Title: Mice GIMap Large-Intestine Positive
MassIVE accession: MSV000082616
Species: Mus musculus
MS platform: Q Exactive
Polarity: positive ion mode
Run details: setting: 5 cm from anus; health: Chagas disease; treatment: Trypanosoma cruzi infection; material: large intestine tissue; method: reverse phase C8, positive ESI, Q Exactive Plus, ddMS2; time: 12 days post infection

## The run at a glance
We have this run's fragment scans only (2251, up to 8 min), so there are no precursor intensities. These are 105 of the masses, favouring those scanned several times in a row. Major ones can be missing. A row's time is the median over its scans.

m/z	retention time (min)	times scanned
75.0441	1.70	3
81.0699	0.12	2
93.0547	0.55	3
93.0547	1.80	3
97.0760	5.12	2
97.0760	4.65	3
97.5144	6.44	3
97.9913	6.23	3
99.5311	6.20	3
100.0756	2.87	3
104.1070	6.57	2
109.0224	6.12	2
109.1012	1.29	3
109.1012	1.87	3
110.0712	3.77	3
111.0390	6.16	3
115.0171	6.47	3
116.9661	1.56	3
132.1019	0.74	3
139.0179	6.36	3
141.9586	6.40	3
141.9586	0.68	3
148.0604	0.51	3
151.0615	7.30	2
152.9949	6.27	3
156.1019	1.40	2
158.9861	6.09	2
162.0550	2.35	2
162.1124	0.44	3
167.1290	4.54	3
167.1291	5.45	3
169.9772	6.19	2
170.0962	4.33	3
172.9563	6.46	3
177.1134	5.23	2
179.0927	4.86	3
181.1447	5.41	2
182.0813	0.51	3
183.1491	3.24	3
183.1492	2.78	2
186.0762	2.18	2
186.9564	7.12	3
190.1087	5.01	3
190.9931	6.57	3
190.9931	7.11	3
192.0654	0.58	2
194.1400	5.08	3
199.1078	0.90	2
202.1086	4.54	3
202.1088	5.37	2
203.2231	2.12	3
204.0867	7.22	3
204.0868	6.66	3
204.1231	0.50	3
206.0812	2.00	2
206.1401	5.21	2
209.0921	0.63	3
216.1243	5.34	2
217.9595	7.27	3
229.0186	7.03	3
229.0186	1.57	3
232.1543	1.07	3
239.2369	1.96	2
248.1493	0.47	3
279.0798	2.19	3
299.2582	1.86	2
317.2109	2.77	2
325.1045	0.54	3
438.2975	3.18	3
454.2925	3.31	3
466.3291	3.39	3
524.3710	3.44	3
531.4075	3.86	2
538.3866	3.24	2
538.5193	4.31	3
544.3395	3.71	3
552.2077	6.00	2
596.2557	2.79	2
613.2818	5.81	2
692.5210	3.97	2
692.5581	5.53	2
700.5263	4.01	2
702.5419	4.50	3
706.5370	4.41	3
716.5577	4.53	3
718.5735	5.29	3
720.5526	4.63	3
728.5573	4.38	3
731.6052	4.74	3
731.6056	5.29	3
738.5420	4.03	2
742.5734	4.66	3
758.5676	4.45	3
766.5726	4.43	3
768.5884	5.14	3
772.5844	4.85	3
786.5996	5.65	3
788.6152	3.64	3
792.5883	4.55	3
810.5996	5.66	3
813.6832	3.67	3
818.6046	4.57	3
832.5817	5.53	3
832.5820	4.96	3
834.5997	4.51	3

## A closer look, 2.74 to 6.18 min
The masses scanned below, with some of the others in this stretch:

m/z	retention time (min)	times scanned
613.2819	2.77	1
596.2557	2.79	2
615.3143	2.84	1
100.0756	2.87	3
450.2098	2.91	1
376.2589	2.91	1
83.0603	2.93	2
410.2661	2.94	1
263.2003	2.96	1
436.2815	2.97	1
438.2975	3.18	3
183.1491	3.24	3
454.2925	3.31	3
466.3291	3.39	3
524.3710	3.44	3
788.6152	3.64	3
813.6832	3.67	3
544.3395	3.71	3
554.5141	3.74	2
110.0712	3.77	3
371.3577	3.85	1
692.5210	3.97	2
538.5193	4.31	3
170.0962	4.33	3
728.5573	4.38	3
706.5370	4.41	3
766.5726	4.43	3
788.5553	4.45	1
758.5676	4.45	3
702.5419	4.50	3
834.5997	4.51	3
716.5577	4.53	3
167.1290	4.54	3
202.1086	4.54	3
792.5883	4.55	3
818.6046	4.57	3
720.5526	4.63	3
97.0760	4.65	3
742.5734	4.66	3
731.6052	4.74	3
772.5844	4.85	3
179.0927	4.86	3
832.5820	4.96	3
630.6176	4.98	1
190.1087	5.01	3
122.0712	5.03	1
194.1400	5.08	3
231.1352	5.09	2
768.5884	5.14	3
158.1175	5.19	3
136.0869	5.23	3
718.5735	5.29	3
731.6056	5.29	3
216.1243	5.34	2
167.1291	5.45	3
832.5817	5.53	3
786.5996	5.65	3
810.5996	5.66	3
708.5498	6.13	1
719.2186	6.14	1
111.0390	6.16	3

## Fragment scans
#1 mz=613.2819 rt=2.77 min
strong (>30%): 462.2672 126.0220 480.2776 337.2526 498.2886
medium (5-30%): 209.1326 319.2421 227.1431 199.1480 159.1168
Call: Ion formula C26H49N2O10S2+; adduct and structure open. (p = 0.97). Class: Steroids and steroid derivatives.
Peak formulas, by exact mass:
  126.0220: C2H8NO3S+
  159.1168: C12H15+
  199.1480: C15H19+
  227.1431: C16H19O+

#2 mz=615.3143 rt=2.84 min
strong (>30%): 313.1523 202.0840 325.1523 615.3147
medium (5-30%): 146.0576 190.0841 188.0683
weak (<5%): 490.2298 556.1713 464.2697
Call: [M+Na]+ of C33H44N4O6, probably Urobilinogen, CCC1=C(C)C(Cc2[nH]c(Cc3[nH]c(CC4NC(=O)C(C)=C4CC)c(C)c3CCC(=O)O)c(CCC(=O)O)c2C)NC1=O. (p = 0.73). Class: Tetrapyrroles and derivatives.
Peak formulas, by exact mass:
  146.0576: C7H9NNaO+
  188.0683: C9H11NNaO2+
  190.0841: C9H13NNaO2+
  202.0840: C10H13NNaO2+
  313.1523: C16H22N2NaO3+
  325.1523: C17H22N2NaO3+
  490.2298: C26H33N3NaO5+
  615.3147: C33H44N4NaO6+ precursor
Possible structures for C33H44N4O6 [M+Na]+ (probability):
  Urobilinogen, CCC1=C(C)C(Cc2[nH]c(Cc3[nH]c(CC4NC(=O)C(C)=C4CC)c(C)c3CCC(=O)O)c(CCC(=O)O)c2C)NC1=O 73%
  CCC1=C(C)C(Cc2[nH]c(Cc3[nH]c(CC4NC(=O)C(CC)=C4C)c(C)c3CCC(=O)O)c(CCC(=O)O)c2C)NC1=O 8%
  something else 19%

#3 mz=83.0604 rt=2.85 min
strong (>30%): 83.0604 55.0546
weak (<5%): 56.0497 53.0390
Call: C4H7N2+; most likely C4H6N2 as [M+H]+. No structure assigned.

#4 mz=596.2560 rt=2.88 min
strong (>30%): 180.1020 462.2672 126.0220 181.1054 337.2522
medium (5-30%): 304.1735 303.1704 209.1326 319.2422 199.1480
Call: [M+H]+ of C26H45NO10S2; a weak lead is 3-Sulfocholyltaurine, CC(CCC(=O)NCCS(=O)(=O)O)C1CCC2C3C(O)CC4CC(OS(=O)(=O)O)CCC4(C)C3CC(O)C12C or something close to it. (p = 0.52). Class: Steroids and steroid derivatives.
Peak formulas, by exact mass:
  126.0220: C2H8NO3S+
  180.1020: C10H14NO2+
  199.1480: C15H19+
  209.1326: C16H17+
  304.1735: C18H26NOS+
  319.2422: C24H31+
  337.2522: C24H33O+
Possible structures for C26H45NO10S2 [M+H]+ (probability):
  3-Sulfocholyltaurine, CC(CCC(=O)NCCS(=O)(=O)O)C1CCC2C3C(O)CC4CC(OS(=O)(=O)O)CCC4(C)C3CC(O)C12C 16%
  CC(CCC(=O)NCCS(=O)(=O)O)C1CCC2C3C(OS(=O)(=O)O)CC4CC(O)CCC4(C)C3CC(O)C12C 10%
  CC(CCC(=O)NCCS(=O)(=O)O)C1CCC2C3C(OS(=O)(=O)O)C(O)C4CC(O)CCC4(C)C3CCC12C 4%
  something else 70%

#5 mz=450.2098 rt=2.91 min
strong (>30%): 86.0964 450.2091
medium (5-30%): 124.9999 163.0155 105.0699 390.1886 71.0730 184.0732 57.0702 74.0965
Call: Ion formula probably C21H33NNaO8+. (p = 0.69).
Peak formulas, by exact mass:
  57.0702: C4H9+
  74.0965: C4H12N+
  86.0964: C5H12N+
  105.0699: C8H9+
  390.1886: C19H29NNaO6+ (loss of C2H4O2)
  450.2091: C21H33NNaO8+ precursor

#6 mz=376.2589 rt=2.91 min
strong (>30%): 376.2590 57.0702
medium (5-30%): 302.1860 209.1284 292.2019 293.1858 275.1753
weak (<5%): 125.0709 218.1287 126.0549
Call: [M+H]+ of C21H33N3O3, probably CC(C)(C)C(=O)Nc1cc(NC(=O)C(C)(C)C)cc(NC(=O)C(C)(C)C)c1. (p = 0.75). Class: Benzene and substituted derivatives.
Peak formulas, by exact mass:
  57.0702: C4H9+
  125.0709: C6H9N2O+
  126.0549: C6H8NO2+
  209.1284: C11H17N2O2+
  218.1287: C12H16N3O+
  275.1753: C16H23N2O2+
  292.2019: C16H26N3O2+ (loss of C5H8O)
  293.1858: C16H25N2O3+ (loss of C5H9N)
  302.1860: C17H24N3O2+ (loss of C4H10O)
  376.2590: C21H34N3O3+ precursor
Possible structures for C21H33N3O3 [M+H]+ (probability):
  CC(C)(C)C(=O)Nc1cc(NC(=O)C(C)(C)C)cc(NC(=O)C(C)(C)C)c1 75%
  something else 25%

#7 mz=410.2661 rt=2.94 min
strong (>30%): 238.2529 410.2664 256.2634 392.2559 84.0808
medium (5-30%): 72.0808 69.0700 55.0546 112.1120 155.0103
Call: Likely the lipid LPE O-14:1 (C19H40NO6P, [M+H]+). (p = 0.89).
Peak formulas, by exact mass:
  55.0546: C4H7+
  69.0700: C5H9+
  72.0808: C4H10N+
  84.0808: C5H10N+
  112.1120: C7H14N+
  155.0103: C3H8O5P+
  238.2529: C16H32N+
  256.2634: C16H34NO+
  392.2559: C19H39NO5P+ (loss of H2O)
  410.2664: C19H41NO6P+ precursor

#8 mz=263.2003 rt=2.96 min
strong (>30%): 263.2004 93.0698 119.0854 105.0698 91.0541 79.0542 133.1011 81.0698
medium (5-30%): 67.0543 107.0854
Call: A weak lead: FA 17:3;O, C17H28O3, [M+H-H2O]+. (p = 0.69).
Peak formulas, by exact mass:
  67.0543: C5H7+
  79.0542: C6H7+
  81.0698: C6H9+
  91.0541: C7H7+
  93.0698: C7H9+
  105.0698: C8H9+
  107.0854: C8H11+
  119.0854: C9H11+
  133.1011: C10H13+
  263.2004: C17H27O2+ precursor

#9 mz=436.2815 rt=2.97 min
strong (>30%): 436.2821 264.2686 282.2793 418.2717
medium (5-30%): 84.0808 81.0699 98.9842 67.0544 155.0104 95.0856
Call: Likely the lipid LPE O-16:2 (C21H42NO6P, [M+H]+). (p = 0.76).
Peak formulas, by exact mass:
  67.0544: C5H7+
  81.0699: C6H9+
  84.0808: C5H10N+
  95.0856: C7H11+
  98.9842: H4O4P+
  155.0104: C3H8O5P+
  264.2686: C18H34N+
  282.2793: C18H36NO+
  418.2717: C21H41NO5P+ (loss of H2O)
  436.2821: C21H43NO6P+ precursor

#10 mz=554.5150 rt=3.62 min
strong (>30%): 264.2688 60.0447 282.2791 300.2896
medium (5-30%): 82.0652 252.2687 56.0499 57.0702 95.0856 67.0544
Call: Likely the lipid Cer 34:1;O3 (C34H67NO4, [M+H]+). (p = 0.83).
Peak formulas, by exact mass:
  56.0499: C3H6N+
  57.0702: C4H9+
  60.0447: C2H6NO+
  67.0544: C5H7+
  82.0652: C5H8N+
  95.0856: C7H11+
  252.2687: C17H34N+
  264.2688: C18H34N+
  282.2791: C18H36NO+
  300.2896: C18H38NO2+

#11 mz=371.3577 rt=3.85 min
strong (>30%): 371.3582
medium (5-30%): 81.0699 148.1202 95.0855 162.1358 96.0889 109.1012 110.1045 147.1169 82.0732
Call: Small ions: 147.1169 C11H15+, 109.1012 C8H13+, 95.0855 C7H11+, 81.0699 C6H9+. Formula: undetermined. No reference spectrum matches.

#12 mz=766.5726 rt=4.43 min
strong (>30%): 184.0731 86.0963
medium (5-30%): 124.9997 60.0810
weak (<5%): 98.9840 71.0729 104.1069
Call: ether phosphatidylcholine; PC O-36:5; C44H80NO7P; [M+H]+. Sum composition; the individual chains are not resolved.
Peak formulas, by exact mass:
  60.0810: C3H10N+
  86.0963: C5H12N+
  98.9840: H4O4P+
  124.9997: C2H6O4P+
  184.0731: C5H15NO4P+

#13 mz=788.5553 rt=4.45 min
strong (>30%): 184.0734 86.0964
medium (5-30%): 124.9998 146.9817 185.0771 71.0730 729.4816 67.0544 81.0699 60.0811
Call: Elutes with scan 12, and together they fit one molecule, C44H80NO7P, as [M+H]+ there and [M+Na]+ here. That would make the ion C44H80NNaO7P+.
Peak formulas, by exact mass:
  60.0811: C3H10N+
  67.0544: C5H7+
  81.0699: C6H9+
  86.0964: C5H12N+
  146.9817: C2H5NaO4P+
  729.4816: C41H71NaO7P+ (loss of C3H9N)

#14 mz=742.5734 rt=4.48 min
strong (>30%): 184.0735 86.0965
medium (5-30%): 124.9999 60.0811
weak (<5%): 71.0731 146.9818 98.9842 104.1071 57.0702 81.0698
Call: Likely the lipid PC O-34:3 (C42H80NO7P, [M+H]+). (p = 0.88).
Peak formulas, by exact mass:
  60.0811: C3H10N+
  86.0965: C5H12N+
  124.9999: C2H6O4P+
  184.0735: C5H15NO4P+

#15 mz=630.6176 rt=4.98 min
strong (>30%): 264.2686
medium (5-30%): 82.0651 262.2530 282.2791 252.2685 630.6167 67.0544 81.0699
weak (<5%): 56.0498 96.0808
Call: ceramide; Cer 18:1;O2/24:1; C42H81NO3; [M+H-H2O]+. Double-bond positions are not determined.
Peak formulas, by exact mass:
  56.0498: C3H6N+
  67.0544: C5H7+
  81.0699: C6H9+
  82.0651: C5H8N+
  96.0808: C6H10N+
  252.2685: C17H34N+
  262.2530: C18H32N+
  264.2686: C18H34N+
  282.2791: C18H36NO+
  630.6167: C42H80NO2+ precursor

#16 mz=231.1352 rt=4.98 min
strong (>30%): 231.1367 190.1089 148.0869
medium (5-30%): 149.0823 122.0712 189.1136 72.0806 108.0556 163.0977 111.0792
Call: Ion formula C11H15N6+; adduct and structure open. Another ion of the same compound would help confirm this. (p = 0.96).
Peak formulas, by exact mass:
  72.0806: C4H10N+
  108.0556: C5H6N3+
  122.0712: C6H8N3+
  148.0869: C8H10N3+ (loss of C3H5N3)
  149.0823: C7H9N4+ (loss of C4H6N2)
  163.0977: C8H11N4+ (loss of C3H4N2)
  189.1136: C10H13N4+ (loss of CH2N2)
  190.1089: C9H12N5+ (loss of C2H3N)
  231.1367: C11H15N6+ precursor

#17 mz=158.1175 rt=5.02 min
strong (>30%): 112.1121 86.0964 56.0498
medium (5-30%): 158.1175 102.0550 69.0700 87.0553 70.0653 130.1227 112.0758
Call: C8H16NO2+; most likely C8H15NO2 as [M+H]+. No structure assigned. (p = 0.88). Class: Carboxylic acids and derivatives.
Peak formulas, by exact mass:
  56.0498: C3H6N+
  69.0700: C5H9+ (loss of C3H7NO2)
  70.0653: C4H8N+ (loss of C4H8O2)
  86.0964: C5H12N+ (loss of C3H4O2)
  102.0550: C4H8NO2+ (loss of C4H8)
  112.0758: C6H10NO+ (loss of C2H6O)
  112.1121: C7H14N+ (loss of CH2O2)
  130.1227: C7H16NO+ (loss of CO)
  158.1175: C8H16NO2+ precursor
Possible structures for C8H15NO2 [M+H]+ (probability):
  2-(ethenylamino)-4-methylpentanoic acid, C=CNC(CC(C)C)C(=O)O 13%
  2-methyl-4-(2-methylpropyl)-1,3-oxazolidin-5-one, CC(C)CC1NC(C)OC1=O 4%
  something else 83%

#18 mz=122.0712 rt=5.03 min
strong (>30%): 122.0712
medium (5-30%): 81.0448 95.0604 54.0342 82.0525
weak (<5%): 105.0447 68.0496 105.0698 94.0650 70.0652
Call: Ion formula C6H8N3+; adduct and structure open. (p = 1.00).
Peak formulas, by exact mass:
  54.0342: C3H4N+ (loss of C3H4N2)
  68.0496: C4H6N+ (loss of C2H2N2)
  81.0448: C4H5N2+ (loss of C2H3N)
  95.0604: C5H7N2+ (loss of HCN)
  105.0447: C6H5N2+ (loss of NH3)
  122.0712: C6H8N3+ precursor

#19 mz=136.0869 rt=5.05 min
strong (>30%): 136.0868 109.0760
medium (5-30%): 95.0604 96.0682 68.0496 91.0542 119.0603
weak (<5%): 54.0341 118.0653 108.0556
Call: Ion formula C7H10N3+; adduct and structure open. (p = 1.00).
Peak formulas, by exact mass:
  54.0341: C3H4N+ (loss of C4H6N2)
  68.0496: C4H6N+ (loss of C3H4N2)
  95.0604: C5H7N2+ (loss of C2H3N)
  108.0556: C5H6N3+ (loss of C2H4)
  109.0760: C6H9N2+ (loss of HCN)
  119.0603: C7H7N2+ (loss of NH3)
  136.0868: C7H10N3+ precursor

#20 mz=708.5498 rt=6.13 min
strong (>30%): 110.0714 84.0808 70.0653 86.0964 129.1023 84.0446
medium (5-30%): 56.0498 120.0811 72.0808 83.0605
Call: Small ions: 129.1023 C6H13N2O+, 120.0811 C8H10N+, 110.0714 C5H8N3+, 86.0964 C5H12N+, 84.0808 C5H10N+, 84.0446 C4H6NO+, 83.0605 C4H7N2+, 72.0808 C4H10N+, 70.0653 C4H8N+, 56.0498 C3H6N+. Possible markers: 120.0811 (phenylalanine immonium), 110.0714 (histidine immonium), 86.0964 (leucine or isoleucine immonium). Formula: undetermined. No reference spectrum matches.

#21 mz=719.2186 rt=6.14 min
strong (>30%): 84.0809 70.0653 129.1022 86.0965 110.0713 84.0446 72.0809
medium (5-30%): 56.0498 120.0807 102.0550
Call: Small ions: 129.1022 C6H13N2O+, 120.0807 C8H10N+, 110.0713 C5H8N3+, 102.0550 C4H8NO2+, 86.0965 C5H12N+, 84.0809 C5H10N+, 84.0446 C4H6NO+, 72.0809 C4H10N+, 70.0653 C4H8N+, 56.0498 C3H6N+. Possible markers: 110.0713 (histidine immonium), 84.0809 (lysine or pipecolate immonium), 84.0446 (glutamate or glutamine fragment). Formula: undetermined. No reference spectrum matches.

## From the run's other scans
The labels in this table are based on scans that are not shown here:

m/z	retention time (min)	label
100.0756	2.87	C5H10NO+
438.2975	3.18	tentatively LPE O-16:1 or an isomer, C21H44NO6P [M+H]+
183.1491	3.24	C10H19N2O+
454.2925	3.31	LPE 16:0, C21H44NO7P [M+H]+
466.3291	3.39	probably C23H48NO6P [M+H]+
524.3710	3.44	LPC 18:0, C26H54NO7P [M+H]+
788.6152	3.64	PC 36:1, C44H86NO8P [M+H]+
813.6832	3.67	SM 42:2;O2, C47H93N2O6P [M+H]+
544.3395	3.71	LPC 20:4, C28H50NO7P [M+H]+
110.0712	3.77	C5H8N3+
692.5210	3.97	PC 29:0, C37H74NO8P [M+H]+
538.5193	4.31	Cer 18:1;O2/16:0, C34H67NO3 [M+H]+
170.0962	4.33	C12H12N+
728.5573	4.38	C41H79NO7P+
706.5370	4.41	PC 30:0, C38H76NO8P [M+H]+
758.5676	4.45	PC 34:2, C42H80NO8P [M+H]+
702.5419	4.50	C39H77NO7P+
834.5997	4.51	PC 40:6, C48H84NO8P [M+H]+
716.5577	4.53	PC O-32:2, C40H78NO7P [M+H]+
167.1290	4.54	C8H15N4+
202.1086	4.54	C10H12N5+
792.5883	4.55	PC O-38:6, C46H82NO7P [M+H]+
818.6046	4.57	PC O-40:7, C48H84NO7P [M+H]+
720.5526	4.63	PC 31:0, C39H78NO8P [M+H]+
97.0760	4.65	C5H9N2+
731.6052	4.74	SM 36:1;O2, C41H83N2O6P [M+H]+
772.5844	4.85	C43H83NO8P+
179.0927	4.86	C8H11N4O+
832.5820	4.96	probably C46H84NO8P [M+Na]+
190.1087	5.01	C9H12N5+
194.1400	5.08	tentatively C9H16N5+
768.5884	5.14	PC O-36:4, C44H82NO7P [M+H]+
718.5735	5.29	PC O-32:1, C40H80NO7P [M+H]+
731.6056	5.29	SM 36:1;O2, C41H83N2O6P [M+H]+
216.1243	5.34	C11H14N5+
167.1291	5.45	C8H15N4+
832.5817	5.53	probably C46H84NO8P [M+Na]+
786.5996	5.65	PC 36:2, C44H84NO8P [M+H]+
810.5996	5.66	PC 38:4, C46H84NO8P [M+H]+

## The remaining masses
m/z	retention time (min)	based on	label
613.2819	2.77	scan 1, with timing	probably [M+NH4]+ of the molecule that gives 596.2557 (tentatively 3-Sulfocholyltaurine or an isomer)
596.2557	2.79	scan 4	tentatively 3-Sulfocholyltaurine or an isomer, C26H45NO10S2 [M+H]+
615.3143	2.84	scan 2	likely Urobilinogen, C33H44N4O6 [M+Na]+
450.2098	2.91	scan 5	tentatively C21H33NNaO8+
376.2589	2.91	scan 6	likely CC(C)(C)C(=O)Nc1cc(NC(=O)C(C)(C)C)cc(NC(=O)C(C)(C)C)c1, C21H33N3O3 [M+H]+, usually a lab contaminant
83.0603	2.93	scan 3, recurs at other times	probably C4H6N2 [M+H]+ (perhaps background, or a peak's tail)
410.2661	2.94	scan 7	likely LPE O-14:1, C19H40NO6P [M+H]+
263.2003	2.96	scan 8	tentatively FA 17:3;O, C17H28O3 [M+H-H2O]+
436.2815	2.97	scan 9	likely LPE O-16:2, C21H42NO6P [M+H]+
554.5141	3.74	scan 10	likely Cer 34:1;O3, C34H67NO4 [M+H]+
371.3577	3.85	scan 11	unlabelled
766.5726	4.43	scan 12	PC O-36:5, C44H80NO7P [M+H]+
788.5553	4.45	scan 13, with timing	probably [M+Na]+ of the molecule that gives 766.5726 (PC O-36:5)
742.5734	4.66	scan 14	likely PC O-34:3, C42H80NO7P [M+H]+
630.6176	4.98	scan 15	Cer 18:1;O2/24:1, C42H81NO3 [M+H-H2O]+
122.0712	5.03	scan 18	C6H8N3+
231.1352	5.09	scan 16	probably C11H15N6+
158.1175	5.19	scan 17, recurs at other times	probably C8H15NO2 [M+H]+ (perhaps background, or a peak's tail)
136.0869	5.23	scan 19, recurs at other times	C7H10N3+ (perhaps background, or a peak's tail)
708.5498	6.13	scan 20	unlabelled
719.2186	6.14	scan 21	unlabelled
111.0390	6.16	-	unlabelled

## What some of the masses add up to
- At 2.79 min, 2 masses probably come from one molecule, tentatively 3-Sulfocholyltaurine or an isomer (C26H45NO10S2): 596.2557 [M+H]+ and 613.2819 [M+NH4]+.
- At 4.43 min, 2 masses probably come from one molecule, PC O-36:5 (C44H80NO7P): 766.5726 [M+H]+ and 788.5553 [M+Na]+.